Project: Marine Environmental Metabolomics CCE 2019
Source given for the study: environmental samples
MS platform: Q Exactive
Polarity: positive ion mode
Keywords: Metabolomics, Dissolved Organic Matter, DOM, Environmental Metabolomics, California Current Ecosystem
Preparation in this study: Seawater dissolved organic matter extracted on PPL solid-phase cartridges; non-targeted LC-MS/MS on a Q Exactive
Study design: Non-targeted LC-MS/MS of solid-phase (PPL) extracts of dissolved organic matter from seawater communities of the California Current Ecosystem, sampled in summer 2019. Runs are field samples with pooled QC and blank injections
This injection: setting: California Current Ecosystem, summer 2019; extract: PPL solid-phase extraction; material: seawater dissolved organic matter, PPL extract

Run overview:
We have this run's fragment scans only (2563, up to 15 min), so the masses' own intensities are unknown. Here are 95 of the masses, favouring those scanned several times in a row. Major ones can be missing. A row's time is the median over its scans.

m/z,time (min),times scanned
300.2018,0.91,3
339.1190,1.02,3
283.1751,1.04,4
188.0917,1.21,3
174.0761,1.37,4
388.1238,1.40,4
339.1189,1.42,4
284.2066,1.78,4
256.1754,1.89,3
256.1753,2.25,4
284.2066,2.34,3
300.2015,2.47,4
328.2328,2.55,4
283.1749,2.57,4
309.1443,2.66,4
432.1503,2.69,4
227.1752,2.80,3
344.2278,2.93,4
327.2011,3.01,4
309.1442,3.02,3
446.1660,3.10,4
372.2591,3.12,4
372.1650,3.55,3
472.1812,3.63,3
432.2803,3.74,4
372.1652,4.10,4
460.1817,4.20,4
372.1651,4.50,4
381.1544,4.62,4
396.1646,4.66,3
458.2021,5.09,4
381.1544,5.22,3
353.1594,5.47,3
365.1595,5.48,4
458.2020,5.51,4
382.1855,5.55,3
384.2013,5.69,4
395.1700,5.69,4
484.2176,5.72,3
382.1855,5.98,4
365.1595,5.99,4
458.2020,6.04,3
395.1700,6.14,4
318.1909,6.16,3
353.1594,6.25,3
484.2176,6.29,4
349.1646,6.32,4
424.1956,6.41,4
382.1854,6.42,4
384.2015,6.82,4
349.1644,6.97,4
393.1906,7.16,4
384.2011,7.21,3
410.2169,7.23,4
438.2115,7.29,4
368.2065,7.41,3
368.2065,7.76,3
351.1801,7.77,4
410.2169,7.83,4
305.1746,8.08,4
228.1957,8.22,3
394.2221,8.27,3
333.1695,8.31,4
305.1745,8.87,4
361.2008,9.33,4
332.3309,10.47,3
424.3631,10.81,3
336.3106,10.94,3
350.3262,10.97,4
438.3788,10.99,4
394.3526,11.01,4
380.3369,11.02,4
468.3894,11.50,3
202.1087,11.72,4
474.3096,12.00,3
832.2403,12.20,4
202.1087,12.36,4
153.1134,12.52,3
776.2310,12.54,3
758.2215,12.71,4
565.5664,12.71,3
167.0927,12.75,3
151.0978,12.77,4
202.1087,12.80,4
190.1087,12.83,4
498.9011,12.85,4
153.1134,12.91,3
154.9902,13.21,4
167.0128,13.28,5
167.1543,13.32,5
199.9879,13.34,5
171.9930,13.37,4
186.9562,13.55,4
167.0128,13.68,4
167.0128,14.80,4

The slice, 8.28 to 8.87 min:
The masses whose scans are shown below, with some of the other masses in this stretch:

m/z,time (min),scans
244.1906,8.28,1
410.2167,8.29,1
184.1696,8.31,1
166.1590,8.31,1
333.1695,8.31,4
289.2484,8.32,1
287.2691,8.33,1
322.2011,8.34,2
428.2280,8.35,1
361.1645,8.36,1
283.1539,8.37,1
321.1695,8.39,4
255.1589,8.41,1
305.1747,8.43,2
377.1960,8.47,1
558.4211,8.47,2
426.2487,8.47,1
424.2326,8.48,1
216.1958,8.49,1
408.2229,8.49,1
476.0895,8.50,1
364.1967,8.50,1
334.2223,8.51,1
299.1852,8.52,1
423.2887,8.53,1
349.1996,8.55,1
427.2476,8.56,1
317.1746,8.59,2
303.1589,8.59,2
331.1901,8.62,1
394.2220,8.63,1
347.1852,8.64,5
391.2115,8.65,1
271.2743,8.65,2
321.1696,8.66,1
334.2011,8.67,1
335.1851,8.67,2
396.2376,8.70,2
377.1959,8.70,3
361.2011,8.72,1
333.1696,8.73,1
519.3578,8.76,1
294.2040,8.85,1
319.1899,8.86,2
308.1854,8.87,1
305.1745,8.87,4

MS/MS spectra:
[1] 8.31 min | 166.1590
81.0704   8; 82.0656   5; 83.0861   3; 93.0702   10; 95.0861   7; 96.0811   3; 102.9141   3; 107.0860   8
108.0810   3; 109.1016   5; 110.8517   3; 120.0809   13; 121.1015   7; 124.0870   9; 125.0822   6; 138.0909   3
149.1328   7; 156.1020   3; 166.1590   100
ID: Ion formula C11H20N+; adduct and structure open. Possibly formed in the source. Confidence 0.99.
Fragment ions:
81.0704 C6H9+ (C5H11N lost)
82.0656 C5H8N+ (C6H12 lost)
83.0861 C6H11+ (C5H9N lost)
93.0702 C7H9+ (C4H11N lost)
95.0861 C7H11+ (C4H9N lost)
96.0811 C6H10N+ (C5H10 lost)
107.0860 C8H11+ (C3H9N lost)
108.0810 C7H10N+ (C4H10 lost)
109.1016 C8H13+ (C3H7N lost)
121.1015 C9H13+ (C2H7N lost)
149.1328 C11H17+ (NH3 lost)
166.1590 C11H20N+ (precursor)

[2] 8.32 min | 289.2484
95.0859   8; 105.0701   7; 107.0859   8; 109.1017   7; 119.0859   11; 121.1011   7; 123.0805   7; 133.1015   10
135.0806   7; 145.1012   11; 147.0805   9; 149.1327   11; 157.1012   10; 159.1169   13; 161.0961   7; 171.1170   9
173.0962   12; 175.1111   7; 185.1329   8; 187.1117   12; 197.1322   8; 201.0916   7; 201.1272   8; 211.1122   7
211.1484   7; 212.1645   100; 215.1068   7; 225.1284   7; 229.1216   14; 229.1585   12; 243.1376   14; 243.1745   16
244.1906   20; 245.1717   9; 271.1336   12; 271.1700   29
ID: Best ion formula, uncertain: C15H33N2O3+. Confidence 0.64.
Fragment ions:
95.0859 C7H11+
105.0701 C8H9+
107.0859 C8H11+
109.1017 C8H13+
119.0859 C9H11+
121.1011 C9H13+
123.0805 C8H11O+
133.1015 C10H13+
135.0806 C9H11O+
145.1012 C11H13+
147.0805 C10H11O+
149.1327 C11H17+
157.1012 C12H13+
212.1645 C12H22NO2+
244.1906 C13H26NO3+ (C2H7N lost)

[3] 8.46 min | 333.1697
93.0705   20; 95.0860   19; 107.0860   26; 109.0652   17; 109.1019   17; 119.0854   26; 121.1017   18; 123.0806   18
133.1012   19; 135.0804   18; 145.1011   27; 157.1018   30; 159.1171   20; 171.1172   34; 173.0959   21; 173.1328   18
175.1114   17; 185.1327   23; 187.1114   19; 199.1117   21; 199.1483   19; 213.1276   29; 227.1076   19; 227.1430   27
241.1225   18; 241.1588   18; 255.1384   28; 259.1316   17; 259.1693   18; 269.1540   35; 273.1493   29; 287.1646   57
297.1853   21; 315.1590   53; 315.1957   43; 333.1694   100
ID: Ion formula C19H25O5+; adduct and structure open. Confidence 1.00.
Fragment ions:
93.0705 C7H9+
95.0860 C7H11+
107.0860 C8H11+
109.0652 C7H9O+
109.1019 C8H13+
119.0854 C9H11+
121.1017 C9H13+
123.0806 C8H11O+
133.1012 C10H13+
135.0804 C9H11O+
145.1011 C11H13+
157.1018 C12H13+
159.1171 C12H15+
171.1172 C13H15+
173.0959 C12H13O+
173.1328 C13H17+
175.1114 C12H15O+
185.1327 C14H17+
187.1114 C13H15O+
199.1117 C14H15O+
199.1483 C15H19+
213.1276 C15H17O+
227.1076 C15H15O2+
227.1430 C16H19O+
241.1225 C16H17O2+ (C3H8O3 lost)
241.1588 C17H21O+ (C2H4O4 lost)
255.1384 C17H19O2+ (C2H6O3 lost)
259.1693 C17H23O2+ (C2H2O3 lost)
269.1540 C18H21O2+ (CH2O2 + H2O lost)
273.1493 C17H21O3+ (C2H4O2 lost)
287.1646 C18H23O3+ (CH2O2 lost)
315.1590 C19H23O4+ (H2O lost)
333.1694 C19H25O5+ (precursor)

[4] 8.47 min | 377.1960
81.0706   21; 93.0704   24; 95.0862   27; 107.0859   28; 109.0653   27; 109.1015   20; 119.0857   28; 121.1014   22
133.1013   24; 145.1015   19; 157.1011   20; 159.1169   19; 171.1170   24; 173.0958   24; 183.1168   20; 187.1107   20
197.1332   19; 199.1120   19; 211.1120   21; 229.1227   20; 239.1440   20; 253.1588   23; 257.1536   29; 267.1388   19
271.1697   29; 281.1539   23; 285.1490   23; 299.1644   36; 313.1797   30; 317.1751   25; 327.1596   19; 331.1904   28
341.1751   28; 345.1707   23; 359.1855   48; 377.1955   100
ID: Ion formula C21H29O6+; adduct and structure open. Confidence 1.00.
Fragment ions:
81.0706 C6H9+
93.0704 C7H9+
95.0862 C7H11+
107.0859 C8H11+
109.0653 C7H9O+
109.1015 C8H13+
119.0857 C9H11+
121.1014 C9H13+
133.1013 C10H13+
145.1015 C11H13+
157.1011 C12H13+
159.1169 C12H15+
171.1170 C13H15+
173.0958 C12H13O+
183.1168 C14H15+
197.1332 C15H17+
199.1120 C14H15O+
211.1120 C15H15O+
229.1227 C15H17O2+
239.1440 C17H19O+
253.1588 C18H21O+
257.1536 C17H21O2+
267.1388 C18H19O2+
271.1697 C18H23O2+
281.1539 C19H21O2+
285.1490 C18H21O3+ (C3H8O3 lost)
299.1644 C19H23O3+ (C2H6O3 lost)
313.1797 C20H25O3+ (CH2O2 + H2O lost)
317.1751 C19H25O4+ (C2H4O2 lost)
327.1596 C20H23O4+
331.1904 C20H27O4+ (CH2O2 lost)
341.1751 C21H25O4+ (2 H2O lost)
345.1707 C20H25O5+ (CH4O lost)
359.1855 C21H27O5+ (H2O lost)
377.1955 C21H29O6+ (precursor)

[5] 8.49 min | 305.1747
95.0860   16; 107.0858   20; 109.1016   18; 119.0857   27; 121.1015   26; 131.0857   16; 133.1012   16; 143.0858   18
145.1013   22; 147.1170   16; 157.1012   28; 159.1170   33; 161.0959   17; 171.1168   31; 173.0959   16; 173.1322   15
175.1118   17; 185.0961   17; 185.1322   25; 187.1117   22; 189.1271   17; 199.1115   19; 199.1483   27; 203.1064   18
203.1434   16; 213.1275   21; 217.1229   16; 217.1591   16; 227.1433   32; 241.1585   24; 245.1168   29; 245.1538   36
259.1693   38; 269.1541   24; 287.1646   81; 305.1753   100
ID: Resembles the [M+H]+ spectrum of parthenolide (C=C1C(=O)OC2C1CCC(C)=CCCC1(C)OC21, m/z 249.1485); the precursor differs by +C3H4O. (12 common, 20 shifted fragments) Formula C18H24O4, [M+H]+. The formula is firmer than the structure.
Fragment ions:
95.0860 C7H11+
107.0858 C8H11+
109.1016 C8H13+
119.0857 C9H11+
121.1015 C9H13+
131.0857 C10H11+
133.1012 C10H13+
143.0858 C11H11+
145.1013 C11H13+
147.1170 C11H15+
157.1012 C12H13+
159.1170 C12H15+
161.0959 C11H13O+
171.1168 C13H15+
173.0959 C12H13O+
175.1118 C12H15O+
185.0961 C13H13O+
185.1322 C14H17+
187.1117 C13H15O+
189.1271 C13H17O+
199.1115 C14H15O+
203.1064 C13H15O2+
203.1434 C14H19O+
213.1275 C15H17O+ (C3H8O3 lost)
217.1229 C14H17O2+ (C4H8O2 lost)
217.1591 C15H21O+ (C3H4O3 lost)
227.1433 C16H19O+ (C2H6O3 lost)
241.1585 C17H21O+ (CH2O2 + H2O lost)
245.1168 C15H17O3+ (C3H8O lost)
245.1538 C16H21O2+ (C2H4O2 lost)
259.1693 C17H23O2+ (CH2O2 lost)
269.1541 C18H21O2+ (2 H2O lost)
287.1646 C18H23O3+ (H2O lost)
305.1753 C18H25O4+ (precursor)

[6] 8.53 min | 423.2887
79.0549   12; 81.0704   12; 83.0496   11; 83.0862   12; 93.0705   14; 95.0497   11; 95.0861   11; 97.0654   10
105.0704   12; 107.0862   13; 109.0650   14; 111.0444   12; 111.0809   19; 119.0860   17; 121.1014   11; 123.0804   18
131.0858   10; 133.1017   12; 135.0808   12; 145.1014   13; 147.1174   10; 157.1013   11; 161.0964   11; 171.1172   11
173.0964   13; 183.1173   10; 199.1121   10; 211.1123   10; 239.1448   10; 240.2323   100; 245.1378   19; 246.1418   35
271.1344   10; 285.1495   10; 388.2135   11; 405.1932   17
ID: Best ion formula, uncertain: C20H43N2O5S+. This scan alone may not settle the call. Confidence 0.72.
Fragment ions:
79.0549 C6H7+
81.0704 C6H9+
83.0496 C5H7O+
83.0862 C6H11+
93.0705 C7H9+
95.0497 C6H7O+
95.0861 C7H11+
97.0654 C6H9O+
105.0704 C8H9+
107.0862 C8H11+
109.0650 C7H9O+
111.0444 C6H7O2+
111.0809 C7H11O+
119.0860 C9H11+
121.1014 C9H13+
123.0804 C8H11O+
131.0858 C10H11+
133.1017 C10H13+
135.0808 C9H11O+
145.1014 C11H13+
147.1174 C11H15+
157.1013 C12H13+
161.0964 C11H13O+
171.1172 C13H15+
173.0964 C12H13O+
183.1173 C14H15+
199.1121 C14H15O+
240.2323 C15H30NO+
285.1495 C10H25N2O5S+
Possible structures for C20H42N2O5S [M+H]+ (probability):
25% CCCCCCCCCCCC(=O)NCCC[N+](C)(C)CC(O)CS(=O)(=O)[O-]
75% none of these

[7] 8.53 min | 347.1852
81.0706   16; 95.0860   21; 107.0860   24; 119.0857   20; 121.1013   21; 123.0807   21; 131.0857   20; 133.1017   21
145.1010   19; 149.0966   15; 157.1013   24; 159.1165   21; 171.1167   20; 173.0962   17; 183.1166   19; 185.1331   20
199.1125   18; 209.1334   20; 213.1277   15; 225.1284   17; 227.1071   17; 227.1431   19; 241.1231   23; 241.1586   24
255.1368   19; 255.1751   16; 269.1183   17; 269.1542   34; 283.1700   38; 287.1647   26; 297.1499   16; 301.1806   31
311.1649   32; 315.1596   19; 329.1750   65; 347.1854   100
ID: Ion formula C20H27O5+; adduct and structure open. Confidence 1.00.
Fragment ions:
81.0706 C6H9+
95.0860 C7H11+
107.0860 C8H11+
119.0857 C9H11+
121.1013 C9H13+
123.0807 C8H11O+
131.0857 C10H11+
133.1017 C10H13+
145.1010 C11H13+
149.0966 C10H13O+
157.1013 C12H13+
159.1165 C12H15+
171.1167 C13H15+
173.0962 C12H13O+
183.1166 C14H15+
185.1331 C14H17+
199.1125 C14H15O+
209.1334 C16H17+
213.1277 C15H17O+
225.1284 C16H17O+
227.1071 C15H15O2+
227.1431 C16H19O+
241.1231 C16H17O2+
241.1586 C17H21O+
255.1751 C18H23O+ (C2H4O4 lost)
269.1183 C17H17O3+
269.1542 C18H21O2+ (C2H6O3 lost)
283.1700 C19H23O2+ (CH2O2 + H2O lost)
287.1647 C18H23O3+ (C2H4O2 lost)
297.1499 C19H21O3+
301.1806 C19H25O3+ (CH2O2 lost)
311.1649 C20H23O3+ (2 H2O lost)
315.1596 C19H23O4+ (CH4O lost)
329.1750 C20H25O4+ (H2O lost)
347.1854 C20H27O5+ (precursor)

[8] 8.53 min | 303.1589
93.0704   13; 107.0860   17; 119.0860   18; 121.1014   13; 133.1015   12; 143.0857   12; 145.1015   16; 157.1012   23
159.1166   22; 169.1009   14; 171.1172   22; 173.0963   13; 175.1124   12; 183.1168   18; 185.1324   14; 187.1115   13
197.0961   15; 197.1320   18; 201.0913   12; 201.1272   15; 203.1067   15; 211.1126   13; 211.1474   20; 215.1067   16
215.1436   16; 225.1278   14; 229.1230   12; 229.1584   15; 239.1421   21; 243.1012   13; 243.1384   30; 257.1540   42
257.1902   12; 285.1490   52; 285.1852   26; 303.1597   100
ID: Ion formula C18H23O4+; adduct and structure open. Confidence 1.00.
Fragment ions:
93.0704 C7H9+
107.0860 C8H11+
119.0860 C9H11+
121.1014 C9H13+
133.1015 C10H13+
143.0857 C11H11+
145.1015 C11H13+
157.1012 C12H13+
159.1166 C12H15+
169.1009 C13H13+
171.1172 C13H15+
173.0963 C12H13O+
175.1124 C12H15O+
183.1168 C14H15+
185.1324 C14H17+
187.1115 C13H15O+
197.0961 C14H13O+
197.1320 C15H17+
201.0913 C13H13O2+
201.1272 C14H17O+
203.1067 C13H15O2+
211.1126 C15H15O+ (C3H8O3 lost)
215.1067 C14H15O2+ (C4H8O2 lost)
215.1436 C15H19O+ (C3H4O3 lost)
225.1278 C16H17O+ (C2H6O3 lost)
229.1230 C15H17O2+ (C3H6O2 lost)
229.1584 C16H21O+ (C2H2O3 lost)
243.1012 C15H15O3+ (C3H8O lost)
243.1384 C16H19O2+ (C2H4O2 lost)
257.1540 C17H21O2+ (CH2O2 lost)
285.1490 C18H21O3+ (H2O lost)
303.1597 C18H23O4+ (precursor)

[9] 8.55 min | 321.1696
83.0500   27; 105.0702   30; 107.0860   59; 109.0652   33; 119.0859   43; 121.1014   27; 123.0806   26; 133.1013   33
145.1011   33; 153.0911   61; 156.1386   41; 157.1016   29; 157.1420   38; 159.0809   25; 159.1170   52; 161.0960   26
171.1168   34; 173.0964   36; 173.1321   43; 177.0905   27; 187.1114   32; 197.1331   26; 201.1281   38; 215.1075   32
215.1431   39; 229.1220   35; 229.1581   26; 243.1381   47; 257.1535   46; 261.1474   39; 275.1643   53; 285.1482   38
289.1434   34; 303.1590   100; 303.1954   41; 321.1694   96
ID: Ion formula C18H25O5+; adduct and structure open. Confidence 0.99.
Fragment ions:
83.0500 C5H7O+
105.0702 C8H9+
107.0860 C8H11+
109.0652 C7H9O+
119.0859 C9H11+
121.1014 C9H13+
123.0806 C8H11O+
133.1013 C10H13+
145.1011 C11H13+
153.0911 C9H13O2+
157.1016 C12H13+
159.0809 C11H11O+
159.1170 C12H15+
161.0960 C11H13O+
171.1168 C13H15+
173.0964 C12H13O+
173.1321 C13H17+
177.0905 C11H13O2+
187.1114 C13H15O+
197.1331 C15H17+
201.1281 C14H17O+
215.1075 C14H15O2+
215.1431 C15H19O+
229.1220 C15H17O2+ (C3H8O3 lost)
243.1381 C16H19O2+ (C2H6O3 lost)
257.1535 C17H21O2+ (CH2O2 + H2O lost)
275.1643 C17H23O3+ (CH2O2 lost)
289.1434 C17H21O4+ (CH4O lost)
303.1590 C18H23O4+ (H2O lost)
321.1694 C18H25O5+ (precursor)

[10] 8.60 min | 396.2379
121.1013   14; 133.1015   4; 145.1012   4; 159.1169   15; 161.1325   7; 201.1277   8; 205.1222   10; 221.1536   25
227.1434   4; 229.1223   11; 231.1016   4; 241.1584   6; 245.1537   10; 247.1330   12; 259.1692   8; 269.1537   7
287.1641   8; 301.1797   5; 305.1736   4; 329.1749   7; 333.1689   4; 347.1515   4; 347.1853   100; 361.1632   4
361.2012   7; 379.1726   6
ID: C21H34NO6+; most likely C21H30O6 as [M+NH4]+. No structure assigned. Confidence 0.99.
Fragment ions:
121.1013 C9H13+
133.1015 C10H13+
145.1012 C11H13+
159.1169 C12H15+
161.1325 C12H17+
201.1277 C14H17O+
205.1222 C13H17O2+
221.1536 C14H21O2+
245.1537 C16H21O2+
247.1330 C15H19O3+
259.1692 C17H23O2+
269.1537 C18H21O2+
287.1641 C18H23O3+
301.1797 C19H25O3+
329.1749 C20H25O4+
347.1853 C20H27O5+
361.2012 C21H29O5+ (H2O + NH3 lost)

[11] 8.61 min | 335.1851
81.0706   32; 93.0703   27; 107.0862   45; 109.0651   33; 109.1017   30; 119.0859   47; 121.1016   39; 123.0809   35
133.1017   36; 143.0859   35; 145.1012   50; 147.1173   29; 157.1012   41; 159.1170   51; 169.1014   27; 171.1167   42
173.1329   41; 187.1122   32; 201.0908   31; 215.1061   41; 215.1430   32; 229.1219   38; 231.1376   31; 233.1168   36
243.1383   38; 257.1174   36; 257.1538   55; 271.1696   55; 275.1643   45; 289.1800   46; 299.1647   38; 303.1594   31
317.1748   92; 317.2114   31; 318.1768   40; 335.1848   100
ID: Ion formula C19H27O5+; adduct and structure open. Confidence 0.98.
Fragment ions:
81.0706 C6H9+
93.0703 C7H9+
107.0862 C8H11+
109.0651 C7H9O+
109.1017 C8H13+
119.0859 C9H11+
121.1016 C9H13+
123.0809 C8H11O+
133.1017 C10H13+
143.0859 C11H11+
145.1012 C11H13+
147.1173 C11H15+
157.1012 C12H13+
159.1170 C12H15+
169.1014 C13H13+
171.1167 C13H15+
173.1329 C13H17+
187.1122 C13H15O+
201.0908 C13H13O2+
215.1430 C15H19O+
229.1219 C15H17O2+
231.1376 C15H19O2+
233.1168 C14H17O3+
243.1383 C16H19O2+ (C3H8O3 lost)
257.1174 C16H17O3+
257.1538 C17H21O2+ (C2H6O3 lost)
271.1696 C18H23O2+ (CH2O2 + H2O lost)
275.1643 C17H23O3+ (C2H4O2 lost)
289.1800 C18H25O3+ (CH2O2 lost)
299.1647 C19H23O3+ (2 H2O lost)
303.1594 C18H23O4+ (CH4O lost)
317.1748 C19H25O4+ (H2O lost)
335.1848 C19H27O5+ (precursor)

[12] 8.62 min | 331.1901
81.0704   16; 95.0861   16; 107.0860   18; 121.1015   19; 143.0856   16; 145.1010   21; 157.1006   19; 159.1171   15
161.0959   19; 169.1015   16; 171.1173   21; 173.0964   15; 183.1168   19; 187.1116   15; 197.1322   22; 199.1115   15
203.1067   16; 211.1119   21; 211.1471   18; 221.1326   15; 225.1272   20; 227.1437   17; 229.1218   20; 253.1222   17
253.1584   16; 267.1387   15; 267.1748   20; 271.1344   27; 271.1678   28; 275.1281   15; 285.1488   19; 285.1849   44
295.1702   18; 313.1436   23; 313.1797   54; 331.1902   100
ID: Ion formula C20H27O4+; adduct and structure open. Confidence 1.00.
Fragment ions:
81.0704 C6H9+
95.0861 C7H11+
107.0860 C8H11+
121.1015 C9H13+
143.0856 C11H11+
145.1010 C11H13+
157.1006 C12H13+
159.1171 C12H15+
161.0959 C11H13O+
169.1015 C13H13+
171.1173 C13H15+
173.0964 C12H13O+
183.1168 C14H15+
187.1116 C13H15O+
197.1322 C15H17+
199.1115 C14H15O+
203.1067 C13H15O2+
211.1119 C15H15O+
221.1326 C17H17+
225.1272 C16H17O+
227.1437 C16H19O+
253.1222 C17H17O2+
253.1584 C18H21O+ (C2H6O3 lost)
267.1387 C18H19O2+
267.1748 C19H23O+ (CH2O2 + H2O lost)
271.1344 C17H19O3+ (C3H8O lost)
275.1281 C16H19O4+ (C4H8 lost)
285.1488 C18H21O3+ (C2H6O lost)
285.1849 C19H25O2+ (CH2O2 lost)
295.1702 C20H23O2+ (2 H2O lost)
313.1797 C20H25O3+ (H2O lost)
331.1902 C20H27O4+ (precursor)

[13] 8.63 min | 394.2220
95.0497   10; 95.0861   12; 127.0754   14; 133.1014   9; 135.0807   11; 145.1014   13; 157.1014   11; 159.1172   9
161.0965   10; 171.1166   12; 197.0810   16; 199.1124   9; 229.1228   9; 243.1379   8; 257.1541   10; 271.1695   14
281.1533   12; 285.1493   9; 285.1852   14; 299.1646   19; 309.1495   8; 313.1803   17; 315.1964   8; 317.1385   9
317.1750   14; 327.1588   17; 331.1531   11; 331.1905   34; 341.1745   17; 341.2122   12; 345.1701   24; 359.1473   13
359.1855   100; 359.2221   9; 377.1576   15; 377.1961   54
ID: C21H32NO6+; most likely C21H28O6 as [M+NH4]+. No structure assigned. Confidence 0.96.
Fragment ions:
95.0497 C6H7O+
95.0861 C7H11+
127.0754 C7H11O2+
133.1014 C10H13+
135.0807 C9H11O+
145.1014 C11H13+
157.1014 C12H13+
159.1172 C12H15+
161.0965 C11H13O+
171.1166 C13H15+
197.0810 C10H13O4+
199.1124 C14H15O+
229.1228 C15H17O2+
243.1379 C16H19O2+
257.1541 C17H21O2+
271.1695 C18H23O2+
281.1533 C19H21O2+
285.1493 C18H21O3+
285.1852 C19H25O2+
299.1646 C19H23O3+
309.1495 C20H21O3+
313.1803 C20H25O3+
315.1964 C20H27O3+ (CH5NO3 lost)
317.1385 C18H21O5+
317.1750 C19H25O4+ (C2H7NO2 lost)
331.1905 C20H27O4+ (CH5NO2 lost)
345.1701 C20H25O5+
359.1855 C21H27O5+ (H2O + NH3 lost)
377.1961 C21H29O6+ (NH3 lost)

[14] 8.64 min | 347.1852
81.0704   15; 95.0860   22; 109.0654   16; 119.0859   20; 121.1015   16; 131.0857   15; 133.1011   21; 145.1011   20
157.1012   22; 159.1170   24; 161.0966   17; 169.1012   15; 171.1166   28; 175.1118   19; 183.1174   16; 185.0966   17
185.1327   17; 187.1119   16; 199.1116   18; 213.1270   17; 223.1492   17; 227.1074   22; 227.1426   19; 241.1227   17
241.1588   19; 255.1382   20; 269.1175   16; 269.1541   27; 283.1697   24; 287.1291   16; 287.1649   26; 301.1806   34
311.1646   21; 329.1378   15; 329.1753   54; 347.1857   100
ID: Ion formula C20H27O5+; adduct and structure open. Confidence 0.99.
Fragment ions:
81.0704 C6H9+
95.0860 C7H11+
109.0654 C7H9O+
119.0859 C9H11+
121.1015 C9H13+
131.0857 C10H11+
133.1011 C10H13+
145.1011 C11H13+
157.1012 C12H13+
159.1170 C12H15+
161.0966 C11H13O+
169.1012 C13H13+
171.1166 C13H15+
175.1118 C12H15O+
183.1174 C14H15+
185.0966 C13H13O+
185.1327 C14H17+
187.1119 C13H15O+
199.1116 C14H15O+
213.1270 C15H17O+
223.1492 C17H19+
227.1074 C15H15O2+
241.1227 C16H17O2+
241.1588 C17H21O+
255.1382 C17H19O2+ (C3H8O3 lost)
269.1175 C17H17O3+
269.1541 C18H21O2+ (C2H6O3 lost)
283.1697 C19H23O2+ (CH2O2 + H2O lost)
287.1291 C17H19O4+ (C3H8O lost)
287.1649 C18H23O3+ (C2H4O2 lost)
301.1806 C19H25O3+ (CH2O2 lost)
311.1646 C20H23O3+ (2 H2O lost)
329.1753 C20H25O4+ (H2O lost)
347.1857 C20H27O5+ (precursor)

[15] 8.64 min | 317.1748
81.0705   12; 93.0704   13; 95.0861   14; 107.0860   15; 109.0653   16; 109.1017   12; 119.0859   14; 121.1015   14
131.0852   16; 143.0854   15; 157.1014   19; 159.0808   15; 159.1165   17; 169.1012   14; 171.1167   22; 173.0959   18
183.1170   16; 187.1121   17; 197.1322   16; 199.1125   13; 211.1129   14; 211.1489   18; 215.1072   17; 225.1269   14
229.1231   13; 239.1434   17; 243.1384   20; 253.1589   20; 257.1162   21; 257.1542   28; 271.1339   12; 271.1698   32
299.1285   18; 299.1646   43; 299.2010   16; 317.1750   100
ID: Ion formula C19H25O4+; adduct and structure open. Confidence 1.00.
Fragment ions:
81.0705 C6H9+
93.0704 C7H9+
95.0861 C7H11+
107.0860 C8H11+
109.0653 C7H9O+
109.1017 C8H13+
119.0859 C9H11+
121.1015 C9H13+
131.0852 C10H11+
143.0854 C11H11+
157.1014 C12H13+
159.0808 C11H11O+
159.1165 C12H15+
169.1012 C13H13+
171.1167 C13H15+
173.0959 C12H13O+
183.1170 C14H15+
187.1121 C13H15O+
197.1322 C15H17+
199.1125 C14H15O+
211.1129 C15H15O+
211.1489 C16H19+
215.1072 C14H15O2+
229.1231 C15H17O2+ (C4H8O2 lost)
239.1434 C17H19O+ (C2H6O3 lost)
243.1384 C16H19O2+ (C3H6O2 lost)
253.1589 C18H21O+ (CH2O2 + H2O lost)
257.1542 C17H21O2+ (C2H4O2 lost)
271.1339 C17H19O3+ (C2H6O lost)
271.1698 C18H23O2+ (CH2O2 lost)
299.1646 C19H23O3+ (H2O lost)
317.1750 C19H25O4+ (precursor)

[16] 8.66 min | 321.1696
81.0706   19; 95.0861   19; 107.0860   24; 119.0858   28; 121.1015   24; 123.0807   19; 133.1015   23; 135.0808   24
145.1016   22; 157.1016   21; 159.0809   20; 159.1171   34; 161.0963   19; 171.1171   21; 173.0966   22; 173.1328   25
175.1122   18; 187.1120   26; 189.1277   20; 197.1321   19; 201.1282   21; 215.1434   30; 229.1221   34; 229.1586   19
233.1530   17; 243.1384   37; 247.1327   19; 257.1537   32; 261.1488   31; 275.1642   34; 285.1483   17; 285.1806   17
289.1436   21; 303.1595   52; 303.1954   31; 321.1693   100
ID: C18H25O5+; most likely C18H24O5 as [M+H]+. No structure assigned. Confidence 0.89.
Fragment ions:
81.0706 C6H9+
95.0861 C7H11+
107.0860 C8H11+
119.0858 C9H11+
121.1015 C9H13+
123.0807 C8H11O+
133.1015 C10H13+
135.0808 C9H11O+
145.1016 C11H13+
157.1016 C12H13+
159.0809 C11H11O+
159.1171 C12H15+
161.0963 C11H13O+
171.1171 C13H15+
173.0966 C12H13O+
173.1328 C13H17+
175.1122 C12H15O+
187.1120 C13H15O+
189.1277 C13H17O+
197.1321 C15H17+
201.1282 C14H17O+
215.1434 C15H19O+
229.1221 C15H17O2+ (C3H8O3 lost)
229.1586 C16H21O+ (C2H4O4 lost)
243.1384 C16H19O2+ (C2H6O3 lost)
247.1327 C15H19O3+ (C3H6O2 lost)
257.1537 C17H21O2+ (CH2O2 + H2O lost)
261.1488 C16H21O3+ (C2H4O2 lost)
275.1642 C17H23O3+ (CH2O2 lost)
285.1483 C18H21O3+ (2 H2O lost)
289.1436 C17H21O4+ (CH4O lost)
303.1595 C18H23O4+ (H2O lost)
321.1693 C18H25O5+ (precursor)

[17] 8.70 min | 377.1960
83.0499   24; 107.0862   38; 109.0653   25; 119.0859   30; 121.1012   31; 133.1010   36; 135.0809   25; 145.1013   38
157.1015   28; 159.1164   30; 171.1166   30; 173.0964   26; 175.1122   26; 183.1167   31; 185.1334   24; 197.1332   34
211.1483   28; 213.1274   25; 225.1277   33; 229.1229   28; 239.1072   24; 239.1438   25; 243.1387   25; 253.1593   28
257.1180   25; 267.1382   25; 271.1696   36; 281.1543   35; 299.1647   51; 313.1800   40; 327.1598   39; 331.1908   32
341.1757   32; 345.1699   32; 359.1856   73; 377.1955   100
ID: C21H29O6+; most likely C21H28O6 as [M+H]+. No structure assigned. Confidence 0.86. Class: Prenol lipids.
Fragment ions:
83.0499 C5H7O+
107.0862 C8H11+
109.0653 C7H9O+
119.0859 C9H11+
121.1012 C9H13+
133.1010 C10H13+
135.0809 C9H11O+
145.1013 C11H13+
157.1015 C12H13+
159.1164 C12H15+
171.1166 C13H15+
173.0964 C12H13O+
175.1122 C12H15O+
183.1167 C14H15+
185.1334 C14H17+
197.1332 C15H17+
211.1483 C16H19+
213.1274 C15H17O+
225.1277 C16H17O+
229.1229 C15H17O2+
239.1438 C17H19O+
243.1387 C16H19O2+
253.1593 C18H21O+
257.1180 C16H17O3+
267.1382 C18H19O2+
271.1696 C18H23O2+
281.1543 C19H21O2+
299.1647 C19H23O3+ (C2H6O3 lost)
313.1800 C20H25O3+ (CH2O2 + H2O lost)
327.1598 C20H23O4+
331.1908 C20H27O4+ (CH2O2 lost)
341.1757 C21H25O4+ (2 H2O lost)
345.1699 C20H25O5+ (CH4O lost)
359.1856 C21H27O5+ (H2O lost)
377.1955 C21H29O6+ (precursor)

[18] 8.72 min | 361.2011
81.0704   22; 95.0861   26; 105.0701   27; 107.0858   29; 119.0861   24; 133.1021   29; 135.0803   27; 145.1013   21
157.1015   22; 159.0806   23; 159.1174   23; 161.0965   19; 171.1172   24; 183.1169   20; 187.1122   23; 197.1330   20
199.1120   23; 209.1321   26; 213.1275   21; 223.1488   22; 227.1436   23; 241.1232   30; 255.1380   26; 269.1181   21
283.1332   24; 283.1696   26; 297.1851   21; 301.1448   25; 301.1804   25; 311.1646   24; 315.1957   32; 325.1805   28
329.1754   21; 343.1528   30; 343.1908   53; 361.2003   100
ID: Appears at about the same time as scan 10, and together they fit one molecule, C21H30O6, as [M+NH4]+ there and [M+H-H2O]+ here. That would make the ion C21H29O5+.
Fragment ions:
81.0704 C6H9+
95.0861 C7H11+
105.0701 C8H9+
107.0858 C8H11+
119.0861 C9H11+
133.1021 C10H13+
135.0803 C9H11O+
145.1013 C11H13+
157.1015 C12H13+
159.0806 C11H11O+
159.1174 C12H15+
161.0965 C11H13O+
171.1172 C13H15+
183.1169 C14H15+
187.1122 C13H15O+
197.1330 C15H17+
199.1120 C14H15O+
209.1321 C16H17+
213.1275 C15H17O+
223.1488 C17H19+
227.1436 C16H19O+
241.1232 C16H17O2+
255.1380 C17H19O2+
283.1332 C18H19O3+
283.1696 C19H23O2+ (C2H6O3 lost)
297.1851 C20H25O2+ (CH2O2 + H2O lost)
301.1448 C18H21O4+ (C3H8O lost)
301.1804 C19H25O3+ (C2H4O2 lost)
311.1646 C20H23O3+
315.1957 C20H27O3+ (CH2O2 lost)
325.1805 C21H25O3+ (2 H2O lost)
329.1754 C20H25O4+ (CH4O lost)
343.1908 C21H27O4+ (H2O lost)
361.2003 C21H29O5+ (precursor)

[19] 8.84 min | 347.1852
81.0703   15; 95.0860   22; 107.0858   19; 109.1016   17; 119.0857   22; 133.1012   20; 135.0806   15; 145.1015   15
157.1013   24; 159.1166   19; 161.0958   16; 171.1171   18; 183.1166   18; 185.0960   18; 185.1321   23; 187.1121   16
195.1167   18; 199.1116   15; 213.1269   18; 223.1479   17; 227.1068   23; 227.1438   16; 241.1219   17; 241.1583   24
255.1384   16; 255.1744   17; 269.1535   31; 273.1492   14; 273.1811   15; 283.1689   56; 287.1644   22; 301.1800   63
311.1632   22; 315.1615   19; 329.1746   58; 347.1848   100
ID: Ion formula C20H27O5+; adduct and structure open. Confidence 1.00.
Fragment ions:
81.0703 C6H9+
95.0860 C7H11+
107.0858 C8H11+
109.1016 C8H13+
119.0857 C9H11+
133.1012 C10H13+
135.0806 C9H11O+
145.1015 C11H13+
157.1013 C12H13+
159.1166 C12H15+
161.0958 C11H13O+
171.1171 C13H15+
183.1166 C14H15+
185.0960 C13H13O+
185.1321 C14H17+
187.1121 C13H15O+
195.1167 C15H15+
199.1116 C14H15O+
223.1479 C17H19+
227.1068 C15H15O2+
227.1438 C16H19O+
241.1219 C16H17O2+
241.1583 C17H21O+
255.1384 C17H19O2+ (C3H8O3 lost)
255.1744 C18H23O+ (C2H4O4 lost)
269.1535 C18H21O2+ (C2H6O3 lost)
273.1492 C17H21O3+ (C3H6O2 lost)
287.1644 C18H23O3+ (C2H4O2 lost)
301.1800 C19H25O3+ (CH2O2 lost)
329.1746 C20H25O4+ (H2O lost)
347.1848 C20H27O5+ (precursor)

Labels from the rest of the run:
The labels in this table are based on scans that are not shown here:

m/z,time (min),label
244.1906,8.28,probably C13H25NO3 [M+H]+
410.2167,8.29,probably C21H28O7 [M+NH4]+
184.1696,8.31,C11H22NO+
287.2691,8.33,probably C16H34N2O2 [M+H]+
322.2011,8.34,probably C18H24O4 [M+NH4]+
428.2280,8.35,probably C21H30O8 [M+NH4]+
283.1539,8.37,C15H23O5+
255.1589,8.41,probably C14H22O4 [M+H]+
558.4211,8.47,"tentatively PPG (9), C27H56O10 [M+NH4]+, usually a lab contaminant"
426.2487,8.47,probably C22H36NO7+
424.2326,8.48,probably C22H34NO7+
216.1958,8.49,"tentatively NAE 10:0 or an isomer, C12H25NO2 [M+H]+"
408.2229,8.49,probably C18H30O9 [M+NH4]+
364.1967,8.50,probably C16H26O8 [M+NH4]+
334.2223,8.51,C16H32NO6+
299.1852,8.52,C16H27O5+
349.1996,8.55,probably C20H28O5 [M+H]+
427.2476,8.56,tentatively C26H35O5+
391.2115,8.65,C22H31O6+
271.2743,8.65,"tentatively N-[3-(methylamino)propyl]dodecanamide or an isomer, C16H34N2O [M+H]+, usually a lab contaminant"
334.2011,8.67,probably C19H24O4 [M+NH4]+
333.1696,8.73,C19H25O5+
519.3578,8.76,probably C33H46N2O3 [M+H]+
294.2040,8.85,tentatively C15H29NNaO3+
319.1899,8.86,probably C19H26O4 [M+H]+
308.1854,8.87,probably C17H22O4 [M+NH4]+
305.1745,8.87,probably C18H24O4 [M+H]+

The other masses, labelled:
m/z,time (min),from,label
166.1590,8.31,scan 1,C11H20N+
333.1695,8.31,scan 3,C19H25O5+
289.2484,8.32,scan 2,tentatively C15H33N2O3+
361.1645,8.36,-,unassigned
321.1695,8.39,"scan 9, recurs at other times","C18H25O5+ (perhaps background, or a peak's tail)"
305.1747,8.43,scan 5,probably C18H24O4 [M+H]+
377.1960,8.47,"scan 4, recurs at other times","C21H29O6+ (perhaps background, or a peak's tail)"
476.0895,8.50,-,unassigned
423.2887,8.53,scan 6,tentatively C20H43N2O5S+
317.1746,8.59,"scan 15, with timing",probably [M+H]+ of the molecule that gives 334.2011 (C19H24O4)
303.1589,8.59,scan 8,C18H23O4+
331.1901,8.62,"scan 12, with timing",probably [M+H-H2O]+ of the molecule that gives 349.1996 (C20H28O5)
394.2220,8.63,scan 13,probably C21H28O6 [M+NH4]+
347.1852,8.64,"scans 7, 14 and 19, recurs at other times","C20H27O5+ (perhaps background, or a peak's tail)"
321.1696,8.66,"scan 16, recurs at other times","probably C18H24O5 [M+H]+ (perhaps background, or a peak's tail)"
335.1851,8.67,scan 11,C19H27O5+
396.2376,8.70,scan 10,probably C21H30O6 [M+NH4]+
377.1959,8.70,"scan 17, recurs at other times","probably C21H28O6 [M+H]+ (perhaps background, or a peak's tail)"
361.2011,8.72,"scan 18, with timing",probably [M+H-H2O]+ of the molecule that gives 396.2376 (C21H30O6)

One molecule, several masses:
- At 8.55 min, 2 masses probably come from one molecule, C20H28O5: 349.1996 [M+H]+ and 331.1901 [M+H-H2O]+.
- At 8.67 min, 2 masses probably come from one molecule, C19H24O4: 334.2011 [M+NH4]+ and 317.1746 [M+H]+.
- At 8.70 min, 2 masses probably come from one molecule, C21H30O6: 396.2376 [M+NH4]+ and 361.2011 [M+H-H2O]+.